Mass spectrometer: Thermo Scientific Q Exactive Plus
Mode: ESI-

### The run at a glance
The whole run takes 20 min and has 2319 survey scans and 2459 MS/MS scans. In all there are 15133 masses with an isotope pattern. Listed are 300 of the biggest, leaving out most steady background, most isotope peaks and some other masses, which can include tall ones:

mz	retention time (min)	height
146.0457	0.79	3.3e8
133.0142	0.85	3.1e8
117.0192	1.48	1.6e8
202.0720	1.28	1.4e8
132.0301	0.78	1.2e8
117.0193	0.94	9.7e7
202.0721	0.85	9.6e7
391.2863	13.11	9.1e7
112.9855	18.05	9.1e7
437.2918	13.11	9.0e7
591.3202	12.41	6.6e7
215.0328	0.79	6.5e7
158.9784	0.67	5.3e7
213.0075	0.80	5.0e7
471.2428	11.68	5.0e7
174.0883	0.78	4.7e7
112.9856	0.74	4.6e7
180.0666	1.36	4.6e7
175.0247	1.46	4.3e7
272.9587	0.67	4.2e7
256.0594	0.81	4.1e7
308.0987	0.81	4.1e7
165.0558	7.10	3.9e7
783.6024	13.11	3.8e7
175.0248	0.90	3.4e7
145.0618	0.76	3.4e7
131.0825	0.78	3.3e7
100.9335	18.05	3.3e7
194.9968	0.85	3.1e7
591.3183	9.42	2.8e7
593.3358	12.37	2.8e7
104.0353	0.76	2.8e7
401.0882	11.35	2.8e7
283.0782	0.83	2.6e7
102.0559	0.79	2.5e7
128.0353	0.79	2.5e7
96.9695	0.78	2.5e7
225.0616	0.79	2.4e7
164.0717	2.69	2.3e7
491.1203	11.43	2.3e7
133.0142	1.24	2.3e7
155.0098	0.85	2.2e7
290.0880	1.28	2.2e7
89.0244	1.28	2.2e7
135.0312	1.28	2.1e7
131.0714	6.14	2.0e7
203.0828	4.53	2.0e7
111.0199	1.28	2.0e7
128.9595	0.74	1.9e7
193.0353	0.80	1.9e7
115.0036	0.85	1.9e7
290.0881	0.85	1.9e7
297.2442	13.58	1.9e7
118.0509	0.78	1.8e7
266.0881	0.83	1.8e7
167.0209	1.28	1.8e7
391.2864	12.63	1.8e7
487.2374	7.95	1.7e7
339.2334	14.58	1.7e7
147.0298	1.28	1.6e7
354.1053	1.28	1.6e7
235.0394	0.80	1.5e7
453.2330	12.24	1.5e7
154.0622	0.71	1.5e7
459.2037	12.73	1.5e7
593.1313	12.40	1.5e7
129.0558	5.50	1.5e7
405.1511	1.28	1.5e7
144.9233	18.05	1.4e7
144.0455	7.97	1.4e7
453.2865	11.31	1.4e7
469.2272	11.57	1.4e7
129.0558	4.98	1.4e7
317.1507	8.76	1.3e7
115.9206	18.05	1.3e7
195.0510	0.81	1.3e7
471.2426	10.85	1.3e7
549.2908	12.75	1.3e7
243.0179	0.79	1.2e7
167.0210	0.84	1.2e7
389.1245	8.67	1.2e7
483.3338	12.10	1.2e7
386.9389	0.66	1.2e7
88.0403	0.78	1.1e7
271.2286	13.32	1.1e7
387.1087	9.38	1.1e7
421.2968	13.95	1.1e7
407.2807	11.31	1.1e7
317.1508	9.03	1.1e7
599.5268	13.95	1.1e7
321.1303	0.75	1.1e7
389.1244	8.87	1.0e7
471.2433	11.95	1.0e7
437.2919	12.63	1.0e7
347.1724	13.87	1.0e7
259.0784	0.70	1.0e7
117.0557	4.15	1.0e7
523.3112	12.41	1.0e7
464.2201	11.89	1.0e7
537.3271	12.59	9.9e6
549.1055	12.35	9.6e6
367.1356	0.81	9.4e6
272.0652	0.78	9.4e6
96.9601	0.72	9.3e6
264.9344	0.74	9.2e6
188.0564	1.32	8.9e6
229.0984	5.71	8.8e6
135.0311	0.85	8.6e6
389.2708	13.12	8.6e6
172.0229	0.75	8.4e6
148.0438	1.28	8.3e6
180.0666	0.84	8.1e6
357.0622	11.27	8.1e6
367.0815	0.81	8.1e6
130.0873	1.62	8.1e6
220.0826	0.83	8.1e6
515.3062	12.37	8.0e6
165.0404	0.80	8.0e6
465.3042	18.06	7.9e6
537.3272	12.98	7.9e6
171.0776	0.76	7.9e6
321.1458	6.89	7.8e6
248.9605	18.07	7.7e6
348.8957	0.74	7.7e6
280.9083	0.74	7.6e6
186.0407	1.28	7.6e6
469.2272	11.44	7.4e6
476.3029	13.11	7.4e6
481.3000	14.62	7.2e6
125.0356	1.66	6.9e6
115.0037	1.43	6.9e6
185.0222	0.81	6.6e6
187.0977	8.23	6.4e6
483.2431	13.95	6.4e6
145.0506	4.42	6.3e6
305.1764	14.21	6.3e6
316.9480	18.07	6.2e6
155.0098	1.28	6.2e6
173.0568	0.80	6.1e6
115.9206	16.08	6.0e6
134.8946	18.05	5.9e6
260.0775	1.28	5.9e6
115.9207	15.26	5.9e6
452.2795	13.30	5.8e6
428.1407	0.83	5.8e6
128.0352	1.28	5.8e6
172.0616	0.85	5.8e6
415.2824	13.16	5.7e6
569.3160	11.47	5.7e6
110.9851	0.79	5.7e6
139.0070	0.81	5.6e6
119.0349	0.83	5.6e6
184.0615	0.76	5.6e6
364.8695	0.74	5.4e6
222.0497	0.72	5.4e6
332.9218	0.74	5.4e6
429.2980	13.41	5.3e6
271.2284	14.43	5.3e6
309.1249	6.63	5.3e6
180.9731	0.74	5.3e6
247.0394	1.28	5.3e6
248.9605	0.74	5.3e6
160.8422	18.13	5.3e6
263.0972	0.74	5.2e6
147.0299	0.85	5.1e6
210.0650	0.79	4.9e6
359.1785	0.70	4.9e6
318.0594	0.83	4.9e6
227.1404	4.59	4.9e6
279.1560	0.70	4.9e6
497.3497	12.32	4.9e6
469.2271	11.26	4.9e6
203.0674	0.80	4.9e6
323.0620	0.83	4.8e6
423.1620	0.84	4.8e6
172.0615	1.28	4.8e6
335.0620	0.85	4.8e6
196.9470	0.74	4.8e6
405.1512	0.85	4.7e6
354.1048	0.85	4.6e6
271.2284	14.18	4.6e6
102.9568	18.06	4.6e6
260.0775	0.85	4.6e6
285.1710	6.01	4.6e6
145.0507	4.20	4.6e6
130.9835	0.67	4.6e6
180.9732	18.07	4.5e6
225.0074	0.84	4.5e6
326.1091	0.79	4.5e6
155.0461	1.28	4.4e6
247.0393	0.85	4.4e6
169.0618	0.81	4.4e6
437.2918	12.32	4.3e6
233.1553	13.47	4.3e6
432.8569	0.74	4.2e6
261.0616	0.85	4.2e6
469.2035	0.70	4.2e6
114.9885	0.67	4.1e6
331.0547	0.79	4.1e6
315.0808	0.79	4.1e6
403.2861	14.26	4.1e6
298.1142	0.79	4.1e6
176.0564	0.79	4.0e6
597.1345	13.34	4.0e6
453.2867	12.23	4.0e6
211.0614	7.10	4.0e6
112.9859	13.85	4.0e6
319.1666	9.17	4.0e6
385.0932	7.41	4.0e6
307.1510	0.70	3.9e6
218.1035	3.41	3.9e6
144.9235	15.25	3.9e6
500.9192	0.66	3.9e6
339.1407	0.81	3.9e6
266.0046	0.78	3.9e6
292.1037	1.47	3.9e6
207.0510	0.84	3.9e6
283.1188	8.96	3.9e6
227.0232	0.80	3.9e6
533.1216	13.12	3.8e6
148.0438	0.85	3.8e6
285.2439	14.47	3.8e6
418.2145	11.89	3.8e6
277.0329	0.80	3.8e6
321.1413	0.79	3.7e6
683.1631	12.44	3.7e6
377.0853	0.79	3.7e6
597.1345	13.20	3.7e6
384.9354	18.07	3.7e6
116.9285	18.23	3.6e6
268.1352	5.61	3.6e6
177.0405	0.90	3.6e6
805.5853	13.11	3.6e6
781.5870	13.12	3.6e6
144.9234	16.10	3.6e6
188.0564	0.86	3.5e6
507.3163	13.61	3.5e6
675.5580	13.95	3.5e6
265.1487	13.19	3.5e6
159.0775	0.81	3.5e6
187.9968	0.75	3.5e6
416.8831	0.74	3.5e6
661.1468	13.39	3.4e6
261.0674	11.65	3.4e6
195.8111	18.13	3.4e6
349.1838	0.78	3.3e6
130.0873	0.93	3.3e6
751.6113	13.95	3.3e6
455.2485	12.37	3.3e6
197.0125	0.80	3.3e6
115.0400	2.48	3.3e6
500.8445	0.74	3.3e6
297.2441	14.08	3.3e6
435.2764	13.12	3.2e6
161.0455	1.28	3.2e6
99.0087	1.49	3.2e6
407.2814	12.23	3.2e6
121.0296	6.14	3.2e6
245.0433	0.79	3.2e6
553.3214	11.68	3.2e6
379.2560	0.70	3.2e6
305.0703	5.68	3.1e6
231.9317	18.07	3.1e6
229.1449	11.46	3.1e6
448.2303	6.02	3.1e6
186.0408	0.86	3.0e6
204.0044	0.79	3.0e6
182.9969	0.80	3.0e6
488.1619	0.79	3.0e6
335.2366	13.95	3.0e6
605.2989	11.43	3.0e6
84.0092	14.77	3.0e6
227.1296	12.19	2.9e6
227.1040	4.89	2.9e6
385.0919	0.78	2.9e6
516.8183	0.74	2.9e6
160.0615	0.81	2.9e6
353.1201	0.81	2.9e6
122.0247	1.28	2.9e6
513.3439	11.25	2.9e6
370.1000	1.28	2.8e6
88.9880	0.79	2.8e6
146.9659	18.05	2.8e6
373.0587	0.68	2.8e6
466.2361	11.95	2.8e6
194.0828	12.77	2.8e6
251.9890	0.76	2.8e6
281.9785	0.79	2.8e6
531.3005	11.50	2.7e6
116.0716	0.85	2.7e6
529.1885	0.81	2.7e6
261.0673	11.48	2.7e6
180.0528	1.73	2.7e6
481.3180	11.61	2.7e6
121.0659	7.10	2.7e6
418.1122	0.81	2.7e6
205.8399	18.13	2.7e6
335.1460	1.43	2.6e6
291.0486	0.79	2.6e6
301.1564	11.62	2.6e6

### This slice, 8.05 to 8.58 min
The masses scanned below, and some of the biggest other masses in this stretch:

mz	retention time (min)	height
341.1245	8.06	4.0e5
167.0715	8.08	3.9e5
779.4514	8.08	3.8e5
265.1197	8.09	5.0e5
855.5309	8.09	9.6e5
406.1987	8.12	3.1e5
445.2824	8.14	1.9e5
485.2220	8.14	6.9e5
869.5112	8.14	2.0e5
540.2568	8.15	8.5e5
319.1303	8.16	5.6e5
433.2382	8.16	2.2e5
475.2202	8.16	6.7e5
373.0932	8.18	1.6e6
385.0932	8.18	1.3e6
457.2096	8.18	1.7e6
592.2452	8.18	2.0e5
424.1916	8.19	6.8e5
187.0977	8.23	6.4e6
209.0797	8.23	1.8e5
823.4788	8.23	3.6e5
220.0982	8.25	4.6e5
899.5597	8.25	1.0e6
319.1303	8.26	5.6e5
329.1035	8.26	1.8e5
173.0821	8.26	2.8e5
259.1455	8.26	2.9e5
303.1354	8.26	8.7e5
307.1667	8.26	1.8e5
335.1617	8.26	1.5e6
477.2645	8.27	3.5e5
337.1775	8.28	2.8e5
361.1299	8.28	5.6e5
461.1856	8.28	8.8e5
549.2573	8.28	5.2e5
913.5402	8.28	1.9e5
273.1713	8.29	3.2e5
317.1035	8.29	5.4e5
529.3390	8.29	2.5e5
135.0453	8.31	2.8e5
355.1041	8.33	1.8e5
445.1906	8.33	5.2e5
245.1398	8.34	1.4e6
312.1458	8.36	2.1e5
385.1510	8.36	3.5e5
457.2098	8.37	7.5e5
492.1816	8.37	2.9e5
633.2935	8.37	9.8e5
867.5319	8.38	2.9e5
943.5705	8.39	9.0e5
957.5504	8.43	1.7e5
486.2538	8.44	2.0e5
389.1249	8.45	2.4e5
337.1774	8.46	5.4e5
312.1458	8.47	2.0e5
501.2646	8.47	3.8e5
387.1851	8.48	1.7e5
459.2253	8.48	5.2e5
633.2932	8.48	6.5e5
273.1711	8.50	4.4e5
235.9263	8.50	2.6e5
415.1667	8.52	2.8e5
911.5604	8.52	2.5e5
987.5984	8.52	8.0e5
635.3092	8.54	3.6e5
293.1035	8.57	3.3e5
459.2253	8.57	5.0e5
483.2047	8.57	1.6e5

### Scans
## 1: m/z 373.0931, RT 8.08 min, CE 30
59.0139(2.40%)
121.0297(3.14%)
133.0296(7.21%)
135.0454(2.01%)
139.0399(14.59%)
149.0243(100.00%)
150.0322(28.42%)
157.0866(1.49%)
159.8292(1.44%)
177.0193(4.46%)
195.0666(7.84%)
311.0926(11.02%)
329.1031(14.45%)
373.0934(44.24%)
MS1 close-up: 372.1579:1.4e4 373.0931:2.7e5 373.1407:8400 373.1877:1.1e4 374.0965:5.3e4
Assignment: Likely formula C19H18O8 ([M-H]-, ion C19H17O8-). Confidence 0.99.
Peak assignments:
  373.0934 precursor
  329.1031 C18H17O6- (loss of CO2)
  311.0926 C18H15O5- (loss of CH2O3)
  195.0666 C10H11O4-
  177.0193 C9H5O4-
  150.0322 C8H6O3-•
  149.0243 C8H5O3-
  139.0399 C7H7O3-
  133.0296 C8H5O2-

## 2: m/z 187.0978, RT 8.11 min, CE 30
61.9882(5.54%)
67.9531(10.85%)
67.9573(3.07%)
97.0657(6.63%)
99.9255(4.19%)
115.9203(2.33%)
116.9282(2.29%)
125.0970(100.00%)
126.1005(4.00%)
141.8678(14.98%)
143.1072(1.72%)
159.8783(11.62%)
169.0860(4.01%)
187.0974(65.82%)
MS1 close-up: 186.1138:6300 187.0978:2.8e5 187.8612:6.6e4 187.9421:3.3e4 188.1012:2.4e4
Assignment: Likely formula C9H16O4 ([M-H]-, ion C9H15O4-). Confidence 0.89.
Ranked candidates for C9H16O4 [M-H]-:
  Azelaic acid, O=C(O)CCCCCCCC(=O)O: 0.30
  none of these: 0.70
Peak assignments:
  187.0974 precursor
  169.0860 C9H13O3- (loss of H2O)
  125.0970 C8H13O- (loss of CH2O3)
  97.0657 C6H9O- (loss of C3H6O3)

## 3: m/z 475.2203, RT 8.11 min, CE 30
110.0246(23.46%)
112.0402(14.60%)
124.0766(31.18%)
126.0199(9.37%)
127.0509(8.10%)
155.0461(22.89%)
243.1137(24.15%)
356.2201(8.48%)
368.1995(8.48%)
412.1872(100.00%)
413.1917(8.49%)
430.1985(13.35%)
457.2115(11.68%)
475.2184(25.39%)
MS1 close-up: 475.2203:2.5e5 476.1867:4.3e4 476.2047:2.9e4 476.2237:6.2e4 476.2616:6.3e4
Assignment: Formula candidates: C21H36N2O8P- 0.38. Mass differences fit CH3NO to 430.1985.

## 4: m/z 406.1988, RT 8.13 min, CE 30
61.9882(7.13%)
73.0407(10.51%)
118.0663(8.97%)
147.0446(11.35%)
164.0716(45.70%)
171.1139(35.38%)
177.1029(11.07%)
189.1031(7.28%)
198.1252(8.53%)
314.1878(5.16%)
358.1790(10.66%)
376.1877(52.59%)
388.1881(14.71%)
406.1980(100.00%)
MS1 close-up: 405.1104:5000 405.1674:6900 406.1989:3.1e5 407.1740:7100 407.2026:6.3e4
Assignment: Ion formula C20H28N3O6-; adduct and structure open. Confidence 1.00. Likely class: Polypeptides.
Peak assignments:
  406.1980 precursor
  388.1881 C20H26N3O5- (loss of H2O)
  376.1877 C19H26N3O5- (loss of CH2O)
  314.1878 C18H24N3O2- (loss of C2H4O4)
  198.1252 C9H16N3O2-
  189.1031 C11H13N2O-
  177.1029 C10H13N2O-
  171.1139 C8H15N2O2-
  164.0716 C9H10NO2-
  147.0446 C9H7O2-
  118.0663 C8H8N-
  73.0407 C2H5N2O-

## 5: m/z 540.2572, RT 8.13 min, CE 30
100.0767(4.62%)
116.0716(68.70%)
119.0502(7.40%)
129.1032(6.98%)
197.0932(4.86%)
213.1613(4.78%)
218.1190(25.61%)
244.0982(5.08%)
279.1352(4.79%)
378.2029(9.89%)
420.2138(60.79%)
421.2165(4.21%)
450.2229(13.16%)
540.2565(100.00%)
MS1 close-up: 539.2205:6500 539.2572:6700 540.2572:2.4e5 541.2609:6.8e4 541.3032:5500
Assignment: Formula candidates: C25H38N3O10- 0.54. The first would be C25H39N3O10 as [M-H]-. Assuming C25H38N3O10-: fragment formulas: 450.2229 C22H32N3O7-, 420.2138 C21H30N3O6-, 378.2029 C19H28N3O5-, 279.1352 C14H19N2O4-, 244.0982 C14H14NO3-, 218.1190 C13H16NO2-, 213.1613 C11H21N2O2-, 197.0932 C9H13N2O3-, 129.1032 C6H13N2O-, 119.0502 C8H7O-, 116.0716 C5H10NO2-, 100.0767 C5H10NO-. Mass differences fit C6H10O5 to 378.2029.

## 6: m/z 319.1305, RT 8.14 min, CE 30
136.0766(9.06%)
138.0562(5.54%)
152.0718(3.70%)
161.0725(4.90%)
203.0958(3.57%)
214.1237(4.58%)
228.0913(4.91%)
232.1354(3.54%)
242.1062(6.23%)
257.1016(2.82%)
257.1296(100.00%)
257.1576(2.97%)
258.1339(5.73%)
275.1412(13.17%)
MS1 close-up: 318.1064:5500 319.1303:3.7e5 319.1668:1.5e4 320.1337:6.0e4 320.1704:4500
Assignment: Likely formula C16H20N2O5 ([M-H]-, ion C16H19N2O5-). Confidence 0.72.
Peak assignments:
  257.1296 C15H17N2O2- (loss of CH2O3)
  214.1237 C14H16NO-
  161.0725 C9H9N2O-
  138.0562 C7H8NO2-
  136.0766 C8H10NO-

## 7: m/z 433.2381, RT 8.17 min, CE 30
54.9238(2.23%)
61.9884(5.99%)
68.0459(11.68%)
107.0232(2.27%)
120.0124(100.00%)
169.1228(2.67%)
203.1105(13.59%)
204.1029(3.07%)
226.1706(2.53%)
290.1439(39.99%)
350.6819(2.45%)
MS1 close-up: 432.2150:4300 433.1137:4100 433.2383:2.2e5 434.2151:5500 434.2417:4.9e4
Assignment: Best ion formula, uncertain: C20H37N2O6S-. Confidence 0.51.
Peak assignments:
  290.1439 C13H24NO4S-
  203.1105 C10H19O2S-
  120.0124 C3H6NO2S-

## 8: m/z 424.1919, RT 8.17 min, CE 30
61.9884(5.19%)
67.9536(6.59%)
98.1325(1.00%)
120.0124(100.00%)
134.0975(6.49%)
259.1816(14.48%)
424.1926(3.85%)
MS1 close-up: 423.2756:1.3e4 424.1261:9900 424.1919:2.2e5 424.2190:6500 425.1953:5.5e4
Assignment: Best ion formula, uncertain: C20H30N3O5S-. Confidence 0.79. Likely class: Carboxylic acids and derivatives.
Peak assignments:
  424.1926 precursor
  259.1816 C16H23N2O-
  134.0975 C9H12N-
  120.0124 C3H6NO2S-

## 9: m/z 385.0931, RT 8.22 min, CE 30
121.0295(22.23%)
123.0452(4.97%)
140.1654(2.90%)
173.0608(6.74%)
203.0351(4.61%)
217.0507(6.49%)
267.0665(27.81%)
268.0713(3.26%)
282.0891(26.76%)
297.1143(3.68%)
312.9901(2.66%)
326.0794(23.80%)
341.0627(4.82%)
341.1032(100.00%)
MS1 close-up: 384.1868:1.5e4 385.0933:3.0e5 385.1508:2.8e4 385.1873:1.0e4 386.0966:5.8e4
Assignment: Likely formula C20H18O8 ([M-H]-, ion C20H17O8-). Confidence 0.97.
Ranked candidates for C20H18O8 [M-H]-:
  COc1cc(C2c3cc(O)c(OC)cc3C=C(C(=O)O)C2C(=O)O)ccc1O: 0.08
  COc1cc(C=C(C(=O)O)c2c(C=CC(=O)O)ccc(OC)c2O)ccc1O: 0.03
  COc1cc(C=C(C(=O)O)C(=Cc2ccc(O)c(OC)c2)C(=O)O)ccc1O: 0.03
  none of these: 0.86
Peak assignments:
  341.1032 C19H17O6- (loss of CO2)
  326.0794 C18H14O6-•
  282.0891 C17H14O4-•
  267.0665 C16H11O4-
  217.0507 C12H9O4-
  203.0351 C11H7O4-
  173.0608 C11H9O2-
  123.0452 C7H7O2-
  121.0295 C7H5O2-

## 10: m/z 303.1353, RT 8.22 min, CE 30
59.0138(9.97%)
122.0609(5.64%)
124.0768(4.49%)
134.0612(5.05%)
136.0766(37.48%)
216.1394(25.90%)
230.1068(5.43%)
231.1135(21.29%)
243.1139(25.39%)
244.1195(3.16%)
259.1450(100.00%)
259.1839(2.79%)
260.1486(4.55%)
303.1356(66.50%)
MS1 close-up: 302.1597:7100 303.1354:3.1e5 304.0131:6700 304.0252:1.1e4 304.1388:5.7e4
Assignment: Ion formula C16H19N2O4-; adduct and structure open. Confidence 0.99.
Peak assignments:
  303.1356 precursor
  259.1450 C15H19N2O2- (loss of CO2)
  243.1139 C14H15N2O2- (loss of C2H4O2)
  231.1135 C13H15N2O2- (loss of C3H4O2)
  216.1394 C14H18NO- (loss of C2HNO3)
  136.0766 C8H10NO-
  134.0612 C8H8NO-
  124.0768 C7H10NO-
  122.0609 C7H8NO-
  59.0138 C2H3O2-

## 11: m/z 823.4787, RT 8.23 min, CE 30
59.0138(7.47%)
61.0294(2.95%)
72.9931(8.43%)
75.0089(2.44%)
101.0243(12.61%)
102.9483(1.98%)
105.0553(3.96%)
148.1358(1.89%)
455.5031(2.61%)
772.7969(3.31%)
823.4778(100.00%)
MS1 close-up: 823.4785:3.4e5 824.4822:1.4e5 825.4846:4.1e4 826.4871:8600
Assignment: Not annotated.

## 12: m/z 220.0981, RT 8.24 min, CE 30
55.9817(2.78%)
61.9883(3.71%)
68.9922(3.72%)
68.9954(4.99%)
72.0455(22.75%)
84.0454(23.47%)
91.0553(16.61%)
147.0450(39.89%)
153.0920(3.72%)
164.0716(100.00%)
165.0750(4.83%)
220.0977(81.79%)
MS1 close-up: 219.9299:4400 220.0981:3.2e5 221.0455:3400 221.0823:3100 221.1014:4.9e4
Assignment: Ion formula C12H14NO3-; adduct and structure open. Confidence 1.00. Likely class: Carboxylic acids and derivatives.
Peak assignments:
  220.0977 precursor
  164.0716 C9H10NO2- (loss of C3H4O)
  147.0450 C9H7O2- (loss of C3H7NO)
  91.0553 C7H7-
  84.0454 C4H6NO-
  72.0455 C3H6NO-

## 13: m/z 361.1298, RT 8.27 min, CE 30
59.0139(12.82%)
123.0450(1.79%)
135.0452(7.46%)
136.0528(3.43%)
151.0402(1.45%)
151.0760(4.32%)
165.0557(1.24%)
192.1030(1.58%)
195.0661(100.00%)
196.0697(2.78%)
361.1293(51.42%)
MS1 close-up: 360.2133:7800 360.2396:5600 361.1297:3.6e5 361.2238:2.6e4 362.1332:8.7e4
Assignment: Likely formula C19H22O7 ([M-H]-, ion C19H21O7-). Confidence 0.99.
Peak assignments:
  361.1293 precursor
  195.0661 C10H11O4-
  151.0760 C9H11O2-
  135.0452 C8H7O2-
  59.0139 C2H3O2-

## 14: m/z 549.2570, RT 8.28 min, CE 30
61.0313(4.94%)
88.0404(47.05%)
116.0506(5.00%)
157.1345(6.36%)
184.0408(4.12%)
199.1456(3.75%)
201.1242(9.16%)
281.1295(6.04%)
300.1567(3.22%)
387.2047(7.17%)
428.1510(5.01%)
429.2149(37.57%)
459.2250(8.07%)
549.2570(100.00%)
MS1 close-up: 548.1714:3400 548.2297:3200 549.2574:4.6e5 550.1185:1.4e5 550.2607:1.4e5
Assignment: Formula candidates: C26H37N4O9- 0.17. Mass differences fit C6H10O5 to 387.2047.

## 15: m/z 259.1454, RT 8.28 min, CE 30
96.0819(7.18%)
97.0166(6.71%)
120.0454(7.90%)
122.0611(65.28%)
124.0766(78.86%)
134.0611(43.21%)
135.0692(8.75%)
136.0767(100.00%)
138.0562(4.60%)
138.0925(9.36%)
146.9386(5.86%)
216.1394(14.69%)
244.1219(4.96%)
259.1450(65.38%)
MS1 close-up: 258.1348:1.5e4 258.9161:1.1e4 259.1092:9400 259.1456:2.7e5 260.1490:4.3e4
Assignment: Elutes with scan 10, which has this ion among its fragments, so it may be a piece broken off in the ion source. Going by this scan only: Ion formula C15H19N2O2-; adduct and structure open. Confidence 1.00.
Peak assignments:
  259.1450 precursor
  216.1394 C14H18NO- (loss of HNCO)
  138.0925 C8H12NO-
  138.0562 C7H8NO2-
  136.0767 C8H10NO-
  134.0611 C8H8NO-
  124.0766 C7H10NO-
  122.0611 C7H8NO-
  120.0454 C7H6NO-
  96.0819 C6H10N-

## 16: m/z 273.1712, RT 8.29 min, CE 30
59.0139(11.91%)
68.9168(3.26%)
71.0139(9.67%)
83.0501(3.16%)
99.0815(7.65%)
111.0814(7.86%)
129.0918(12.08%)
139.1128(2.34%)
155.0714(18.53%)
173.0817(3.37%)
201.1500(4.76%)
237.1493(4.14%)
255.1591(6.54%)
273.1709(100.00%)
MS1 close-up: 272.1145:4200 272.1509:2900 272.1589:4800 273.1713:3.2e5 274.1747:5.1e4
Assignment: Tentatively the lipid FA 14:1;O3 (C14H26O5, [M-H]-). Confidence 0.62.
Peak assignments:
  273.1709 precursor
  255.1591 C14H23O4- (loss of H2O)
  237.1493 C14H21O3- (loss of 2 H2O)
  201.1500 C11H21O3- (loss of C3H4O2)
  173.0817 C8H13O4-
  155.0714 C8H11O3-
  139.1128 C9H15O-
  129.0918 C7H13O2-
  111.0814 C7H11O-
  99.0815 C6H11O-
  83.0501 C5H7O-
  71.0139 C3H3O2-
  59.0139 C2H3O2-

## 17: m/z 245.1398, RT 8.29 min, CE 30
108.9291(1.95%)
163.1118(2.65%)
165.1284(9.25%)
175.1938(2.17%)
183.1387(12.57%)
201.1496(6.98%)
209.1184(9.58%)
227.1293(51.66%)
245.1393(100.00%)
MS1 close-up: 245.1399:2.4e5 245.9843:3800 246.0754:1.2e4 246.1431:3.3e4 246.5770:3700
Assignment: [M-H]- of C12H22O5; a weak lead is 5-hydroxydodecanedioic acid, O=C(O)CCCCCCC(O)CCCC(=O)O or something close to it. Confidence 0.51.
Ranked candidates for C12H22O5 [M-H]-:
  5-hydroxydodecanedioic acid, O=C(O)CCCCCCC(O)CCCC(=O)O: 0.20
  6-hydroxydodecanedioic acid, O=C(O)CCCCCC(O)CCCCC(=O)O: 0.16
  4-hydroxydodecanedioic acid, O=C(O)CCCCCCCC(O)CCC(=O)O (in silico): 0.06
  none of these: 0.58
Peak assignments:
  245.1393 precursor
  227.1293 C12H19O4- (loss of H2O)
  209.1184 C12H17O3- (loss of 2 H2O)
  201.1496 C11H21O3- (loss of CO2)
  183.1387 C11H19O2- (loss of CH2O3)
  165.1284 C11H17O- (loss of CH4O4)
  163.1118 C11H15O-

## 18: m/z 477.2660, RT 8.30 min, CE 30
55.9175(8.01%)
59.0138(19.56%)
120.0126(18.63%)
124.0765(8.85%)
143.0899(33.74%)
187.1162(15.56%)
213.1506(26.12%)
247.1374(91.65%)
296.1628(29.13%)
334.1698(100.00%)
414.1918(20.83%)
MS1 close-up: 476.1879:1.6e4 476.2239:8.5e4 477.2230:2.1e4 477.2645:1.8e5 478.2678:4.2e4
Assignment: Best ion formula, uncertain: C21H38N3O9-. The selected precursor is its M+1 isotope peak.

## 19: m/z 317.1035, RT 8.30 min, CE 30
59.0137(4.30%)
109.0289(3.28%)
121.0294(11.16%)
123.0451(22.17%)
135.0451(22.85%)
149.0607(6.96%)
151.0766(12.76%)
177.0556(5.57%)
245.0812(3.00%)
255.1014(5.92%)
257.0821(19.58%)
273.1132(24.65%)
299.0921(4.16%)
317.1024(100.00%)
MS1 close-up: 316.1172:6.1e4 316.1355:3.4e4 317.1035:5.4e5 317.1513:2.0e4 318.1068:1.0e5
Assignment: Ion formula C17H17O6-; adduct and structure open. Confidence 0.99.
Peak assignments:
  317.1024 precursor
  299.0921 C17H15O5- (loss of H2O)
  273.1132 C16H17O4- (loss of CO2)
  257.0821 C15H13O4- (loss of C2H4O2)
  255.1014 C16H15O3- (loss of CH2O3)
  245.0812 C14H13O4- (loss of C3H4O2)
  177.0556 C10H9O3-
  151.0766 C9H11O2-
  149.0607 C9H9O2-
  135.0451 C8H7O2-
  123.0451 C7H7O2-
  121.0294 C7H5O2-
  109.0289 C6H5O2-
  59.0137 C2H3O2-

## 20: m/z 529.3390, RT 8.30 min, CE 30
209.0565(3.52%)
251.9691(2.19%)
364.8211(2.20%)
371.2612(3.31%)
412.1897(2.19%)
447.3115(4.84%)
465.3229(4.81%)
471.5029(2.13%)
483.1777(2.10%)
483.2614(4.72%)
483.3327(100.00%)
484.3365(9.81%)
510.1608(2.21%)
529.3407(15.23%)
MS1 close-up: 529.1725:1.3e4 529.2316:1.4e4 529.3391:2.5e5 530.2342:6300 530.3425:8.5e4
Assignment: Ion formula C28H49O9-; adduct and structure open. Confidence 1.00. Likely class: Steroids and steroid derivatives.
Peak assignments:
  529.3407 precursor
  483.3327 C27H47O7- (loss of CH2O2)
  465.3229 C27H45O6- (loss of CH2O2 + H2O)
  447.3115 C27H43O5-

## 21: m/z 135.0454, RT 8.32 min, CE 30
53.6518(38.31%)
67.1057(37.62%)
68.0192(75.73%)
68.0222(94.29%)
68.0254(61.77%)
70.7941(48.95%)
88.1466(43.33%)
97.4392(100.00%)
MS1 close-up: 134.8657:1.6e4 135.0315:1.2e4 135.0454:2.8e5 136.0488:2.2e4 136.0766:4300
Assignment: Comes out with scan 19, whose fragments include this mass, so it may be a piece formed before the scan. Going by this scan only: Ion formula C8H7O2-; adduct and structure open. Much of the strong signal is not assigned to this ion.

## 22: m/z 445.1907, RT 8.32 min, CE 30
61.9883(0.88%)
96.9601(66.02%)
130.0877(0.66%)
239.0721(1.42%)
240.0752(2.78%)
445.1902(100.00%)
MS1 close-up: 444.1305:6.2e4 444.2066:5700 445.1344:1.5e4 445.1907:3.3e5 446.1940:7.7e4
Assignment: Ion formula C21H33O8S-; adduct and structure open. Confidence 0.94. Likely class: Steroids and steroid derivatives. A better scan would help confirm this.
Peak assignments:
  445.1902 precursor
  96.9601 HO4S-

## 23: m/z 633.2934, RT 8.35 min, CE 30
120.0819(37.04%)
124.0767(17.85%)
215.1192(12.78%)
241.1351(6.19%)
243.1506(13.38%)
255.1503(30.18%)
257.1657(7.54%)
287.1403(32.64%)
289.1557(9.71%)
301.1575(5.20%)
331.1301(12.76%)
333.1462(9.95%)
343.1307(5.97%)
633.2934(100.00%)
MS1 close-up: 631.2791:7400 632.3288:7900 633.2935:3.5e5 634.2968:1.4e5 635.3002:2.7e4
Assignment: Formula candidates: C34H41N4O8- 0.10.

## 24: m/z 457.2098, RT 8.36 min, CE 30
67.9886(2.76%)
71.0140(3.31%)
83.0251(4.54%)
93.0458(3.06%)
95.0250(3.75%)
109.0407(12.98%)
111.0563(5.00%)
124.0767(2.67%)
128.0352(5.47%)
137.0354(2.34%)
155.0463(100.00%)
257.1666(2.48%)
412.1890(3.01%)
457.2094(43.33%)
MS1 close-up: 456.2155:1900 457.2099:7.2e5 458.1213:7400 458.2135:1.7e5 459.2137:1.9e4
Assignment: Best ion formula, uncertain: C23H29N4O6-. Confidence 0.51.
Peak assignments:
  457.2094 precursor
  155.0463 C6H7N2O3-
  128.0352 C5H6NO3-
  111.0563 C5H7N2O-
  109.0407 C5H5N2O-
  83.0251 C3H3N2O-

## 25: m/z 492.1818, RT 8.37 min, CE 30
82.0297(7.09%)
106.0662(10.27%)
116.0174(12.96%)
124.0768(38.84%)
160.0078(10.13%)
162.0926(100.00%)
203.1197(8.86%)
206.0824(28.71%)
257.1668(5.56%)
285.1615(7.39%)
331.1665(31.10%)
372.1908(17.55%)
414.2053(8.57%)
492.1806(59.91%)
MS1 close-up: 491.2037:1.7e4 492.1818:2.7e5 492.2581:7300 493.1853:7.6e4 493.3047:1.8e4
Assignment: No confident match or formula.

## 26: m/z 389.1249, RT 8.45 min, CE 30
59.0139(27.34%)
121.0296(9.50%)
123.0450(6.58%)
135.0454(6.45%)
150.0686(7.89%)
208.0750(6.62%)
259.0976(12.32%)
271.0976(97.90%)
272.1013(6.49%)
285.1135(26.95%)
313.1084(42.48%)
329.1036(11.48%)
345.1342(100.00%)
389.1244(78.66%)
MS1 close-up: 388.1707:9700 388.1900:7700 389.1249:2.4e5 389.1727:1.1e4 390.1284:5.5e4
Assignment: Ion formula C20H21O8-; adduct and structure open. Confidence 1.00.
Peak assignments:
  389.1244 precursor
  345.1342 C19H21O6- (loss of CO2)
  329.1036 C18H17O6- (loss of C2H4O2)
  313.1084 C18H17O5- (loss of C2H4O3)
  285.1135 C17H17O4-
  271.0976 C16H15O4-
  259.0976 C15H15O4-
  135.0454 C8H7O2-
  123.0450 C7H7O2-
  121.0296 C7H5O2-
  59.0139 C2H3O2-

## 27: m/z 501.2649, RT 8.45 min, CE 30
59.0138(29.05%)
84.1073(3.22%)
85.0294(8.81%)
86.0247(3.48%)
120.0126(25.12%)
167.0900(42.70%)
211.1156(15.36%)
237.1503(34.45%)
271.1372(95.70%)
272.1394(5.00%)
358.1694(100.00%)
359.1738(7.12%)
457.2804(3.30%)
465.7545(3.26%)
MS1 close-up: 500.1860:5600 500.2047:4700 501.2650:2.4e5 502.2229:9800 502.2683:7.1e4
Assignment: No annotation.

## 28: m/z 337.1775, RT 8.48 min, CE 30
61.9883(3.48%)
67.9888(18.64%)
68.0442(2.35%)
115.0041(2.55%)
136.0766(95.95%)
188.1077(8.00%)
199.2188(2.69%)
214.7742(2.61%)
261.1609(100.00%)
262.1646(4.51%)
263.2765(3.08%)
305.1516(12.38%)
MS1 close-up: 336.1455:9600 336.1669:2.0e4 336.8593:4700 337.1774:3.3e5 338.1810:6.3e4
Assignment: Best formula C17H26N2O5 as [M-H]-; not identified further.
Peak assignments:
  305.1516 C16H21N2O4- (loss of CH4O)
  261.1609 C15H21N2O2- (loss of C2H4O3)
  188.1077 C12H14NO-
  136.0766 C8H10NO-

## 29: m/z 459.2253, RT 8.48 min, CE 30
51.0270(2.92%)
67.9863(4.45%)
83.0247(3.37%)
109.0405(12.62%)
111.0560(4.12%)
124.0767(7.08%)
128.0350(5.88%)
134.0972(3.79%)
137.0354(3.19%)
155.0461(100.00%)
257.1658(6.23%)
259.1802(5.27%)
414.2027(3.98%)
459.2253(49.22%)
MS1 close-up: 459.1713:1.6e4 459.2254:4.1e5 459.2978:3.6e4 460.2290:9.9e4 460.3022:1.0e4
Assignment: Best ion formula, uncertain: C23H31N4O6-. Confidence 0.51.
Peak assignments:
  459.2253 precursor
  259.1802 C16H23N2O-
  257.1658 C16H21N2O-
  155.0461 C6H7N2O3-
  128.0350 C5H6NO3-
  124.0767 C7H10NO-
  111.0560 C5H7N2O-
  109.0405 C5H5N2O-

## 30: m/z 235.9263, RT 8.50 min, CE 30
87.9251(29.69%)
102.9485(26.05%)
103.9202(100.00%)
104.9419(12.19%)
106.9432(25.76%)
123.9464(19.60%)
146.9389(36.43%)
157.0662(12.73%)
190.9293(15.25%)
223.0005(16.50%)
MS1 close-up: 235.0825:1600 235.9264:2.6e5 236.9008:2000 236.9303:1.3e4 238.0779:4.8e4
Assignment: Reads as inorganic or metal-containing ion. Confidence 0.80.

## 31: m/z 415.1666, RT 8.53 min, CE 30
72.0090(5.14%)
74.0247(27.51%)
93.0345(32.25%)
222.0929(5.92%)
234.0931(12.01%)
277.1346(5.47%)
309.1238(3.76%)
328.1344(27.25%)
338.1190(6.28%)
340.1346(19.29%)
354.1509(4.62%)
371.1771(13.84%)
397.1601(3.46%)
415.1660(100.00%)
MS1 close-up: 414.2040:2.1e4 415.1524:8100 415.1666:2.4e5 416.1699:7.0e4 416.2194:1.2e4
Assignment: Best ion formula, uncertain: C25H23N2O4-. Confidence 0.83.
Peak assignments:
  415.1660 precursor
  371.1771 C24H23N2O2- (loss of CO2)
  354.1509 C24H20NO2- (loss of CH3NO2)
  340.1346 C23H18NO2- (loss of C2H5NO2)
  338.1190 C23H16NO2- (loss of C2H7NO2)
  328.1344 C22H18NO2- (loss of C3H5NO2)
  309.1238 C18H17N2O3-
  277.1346 C18H17N2O-
  234.0931 C16H12NO-
  222.0929 C15H12NO-
  93.0345 C6H5O-
  74.0247 C2H4NO2-
  72.0090 C2H2NO2-

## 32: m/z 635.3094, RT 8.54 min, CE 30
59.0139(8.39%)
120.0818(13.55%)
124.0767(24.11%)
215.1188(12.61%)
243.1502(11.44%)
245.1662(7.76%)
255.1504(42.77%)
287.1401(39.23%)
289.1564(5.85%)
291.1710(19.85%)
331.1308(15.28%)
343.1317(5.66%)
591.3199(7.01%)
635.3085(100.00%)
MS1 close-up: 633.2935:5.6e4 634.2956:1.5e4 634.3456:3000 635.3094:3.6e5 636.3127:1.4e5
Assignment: Mass differences fit CO2 to 591.3199.

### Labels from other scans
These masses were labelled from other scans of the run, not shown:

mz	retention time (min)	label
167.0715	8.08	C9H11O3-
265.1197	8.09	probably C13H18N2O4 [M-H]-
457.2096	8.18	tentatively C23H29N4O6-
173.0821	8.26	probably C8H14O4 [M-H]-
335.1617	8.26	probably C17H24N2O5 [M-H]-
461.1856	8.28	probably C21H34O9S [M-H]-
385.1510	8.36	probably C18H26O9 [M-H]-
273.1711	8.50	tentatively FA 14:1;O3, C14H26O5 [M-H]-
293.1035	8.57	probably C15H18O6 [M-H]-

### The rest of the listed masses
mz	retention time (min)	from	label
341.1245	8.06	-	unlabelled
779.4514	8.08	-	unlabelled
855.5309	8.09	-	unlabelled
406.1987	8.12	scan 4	C20H28N3O6-
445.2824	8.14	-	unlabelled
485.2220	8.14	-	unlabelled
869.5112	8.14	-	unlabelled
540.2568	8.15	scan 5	unlabelled
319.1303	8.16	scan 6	probably C16H20N2O5 [M-H]-
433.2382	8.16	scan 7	tentatively C20H37N2O6S-
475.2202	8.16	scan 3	unlabelled
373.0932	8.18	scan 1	probably C19H18O8 [M-H]-
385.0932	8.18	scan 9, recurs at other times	probably C20H18O8 [M-H]- (perhaps background, or a peak's tail)
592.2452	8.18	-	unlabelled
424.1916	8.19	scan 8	tentatively C20H30N3O5S-
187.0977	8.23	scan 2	probably C9H16O4 [M-H]-
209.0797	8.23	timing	probably [M+Na-2H]- of the molecule that gives 187.0977 (C9H16O4)
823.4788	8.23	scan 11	unlabelled
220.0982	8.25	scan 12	C12H14NO3-
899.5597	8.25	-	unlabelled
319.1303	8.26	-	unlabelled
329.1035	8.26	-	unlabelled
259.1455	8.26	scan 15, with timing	C15H19N2O2-, probably an in-source fragment of the molecule that gives 303.1354 (C16H19N2O4-)
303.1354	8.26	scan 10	C16H19N2O4-
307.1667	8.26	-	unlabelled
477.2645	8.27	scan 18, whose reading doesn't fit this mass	unlabelled
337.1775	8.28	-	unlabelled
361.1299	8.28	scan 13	probably C19H22O7 [M-H]-
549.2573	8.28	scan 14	unlabelled
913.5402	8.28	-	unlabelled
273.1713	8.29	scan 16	tentatively FA 14:1;O3, C14H26O5 [M-H]-
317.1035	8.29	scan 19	C17H17O6-
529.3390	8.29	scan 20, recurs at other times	C28H49O9- (perhaps background, or a peak's tail)
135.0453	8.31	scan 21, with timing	C8H7O2-, probably an in-source fragment of the molecule that gives 317.1035 (C17H17O6-)
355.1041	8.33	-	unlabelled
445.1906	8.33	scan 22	probably C21H33O8S-
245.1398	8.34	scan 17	tentatively 5-hydroxydodecanedioic acid or an isomer, C12H22O5 [M-H]-
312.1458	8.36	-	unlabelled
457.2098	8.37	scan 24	tentatively C23H29N4O6-
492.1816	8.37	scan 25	unlabelled
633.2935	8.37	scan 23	unlabelled
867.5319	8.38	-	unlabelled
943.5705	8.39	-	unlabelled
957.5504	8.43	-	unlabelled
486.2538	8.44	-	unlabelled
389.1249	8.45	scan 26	C20H21O8-
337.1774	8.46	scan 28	probably C17H26N2O5 [M-H]-
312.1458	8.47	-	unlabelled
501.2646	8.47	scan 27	unlabelled
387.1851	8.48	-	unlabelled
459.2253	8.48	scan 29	tentatively C23H31N4O6-
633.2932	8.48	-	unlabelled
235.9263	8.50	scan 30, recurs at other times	probably an inorganic or metal-containing ion (perhaps background, or a peak's tail)
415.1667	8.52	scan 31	tentatively C25H23N2O4-
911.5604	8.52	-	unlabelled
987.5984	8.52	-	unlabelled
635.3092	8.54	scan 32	unlabelled
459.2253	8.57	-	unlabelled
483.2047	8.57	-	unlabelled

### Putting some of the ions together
- At 8.23 min, 2 masses probably come from one molecule, C9H16O4: 187.0977 [M-H]- and 209.0797 [M+Na-2H]-.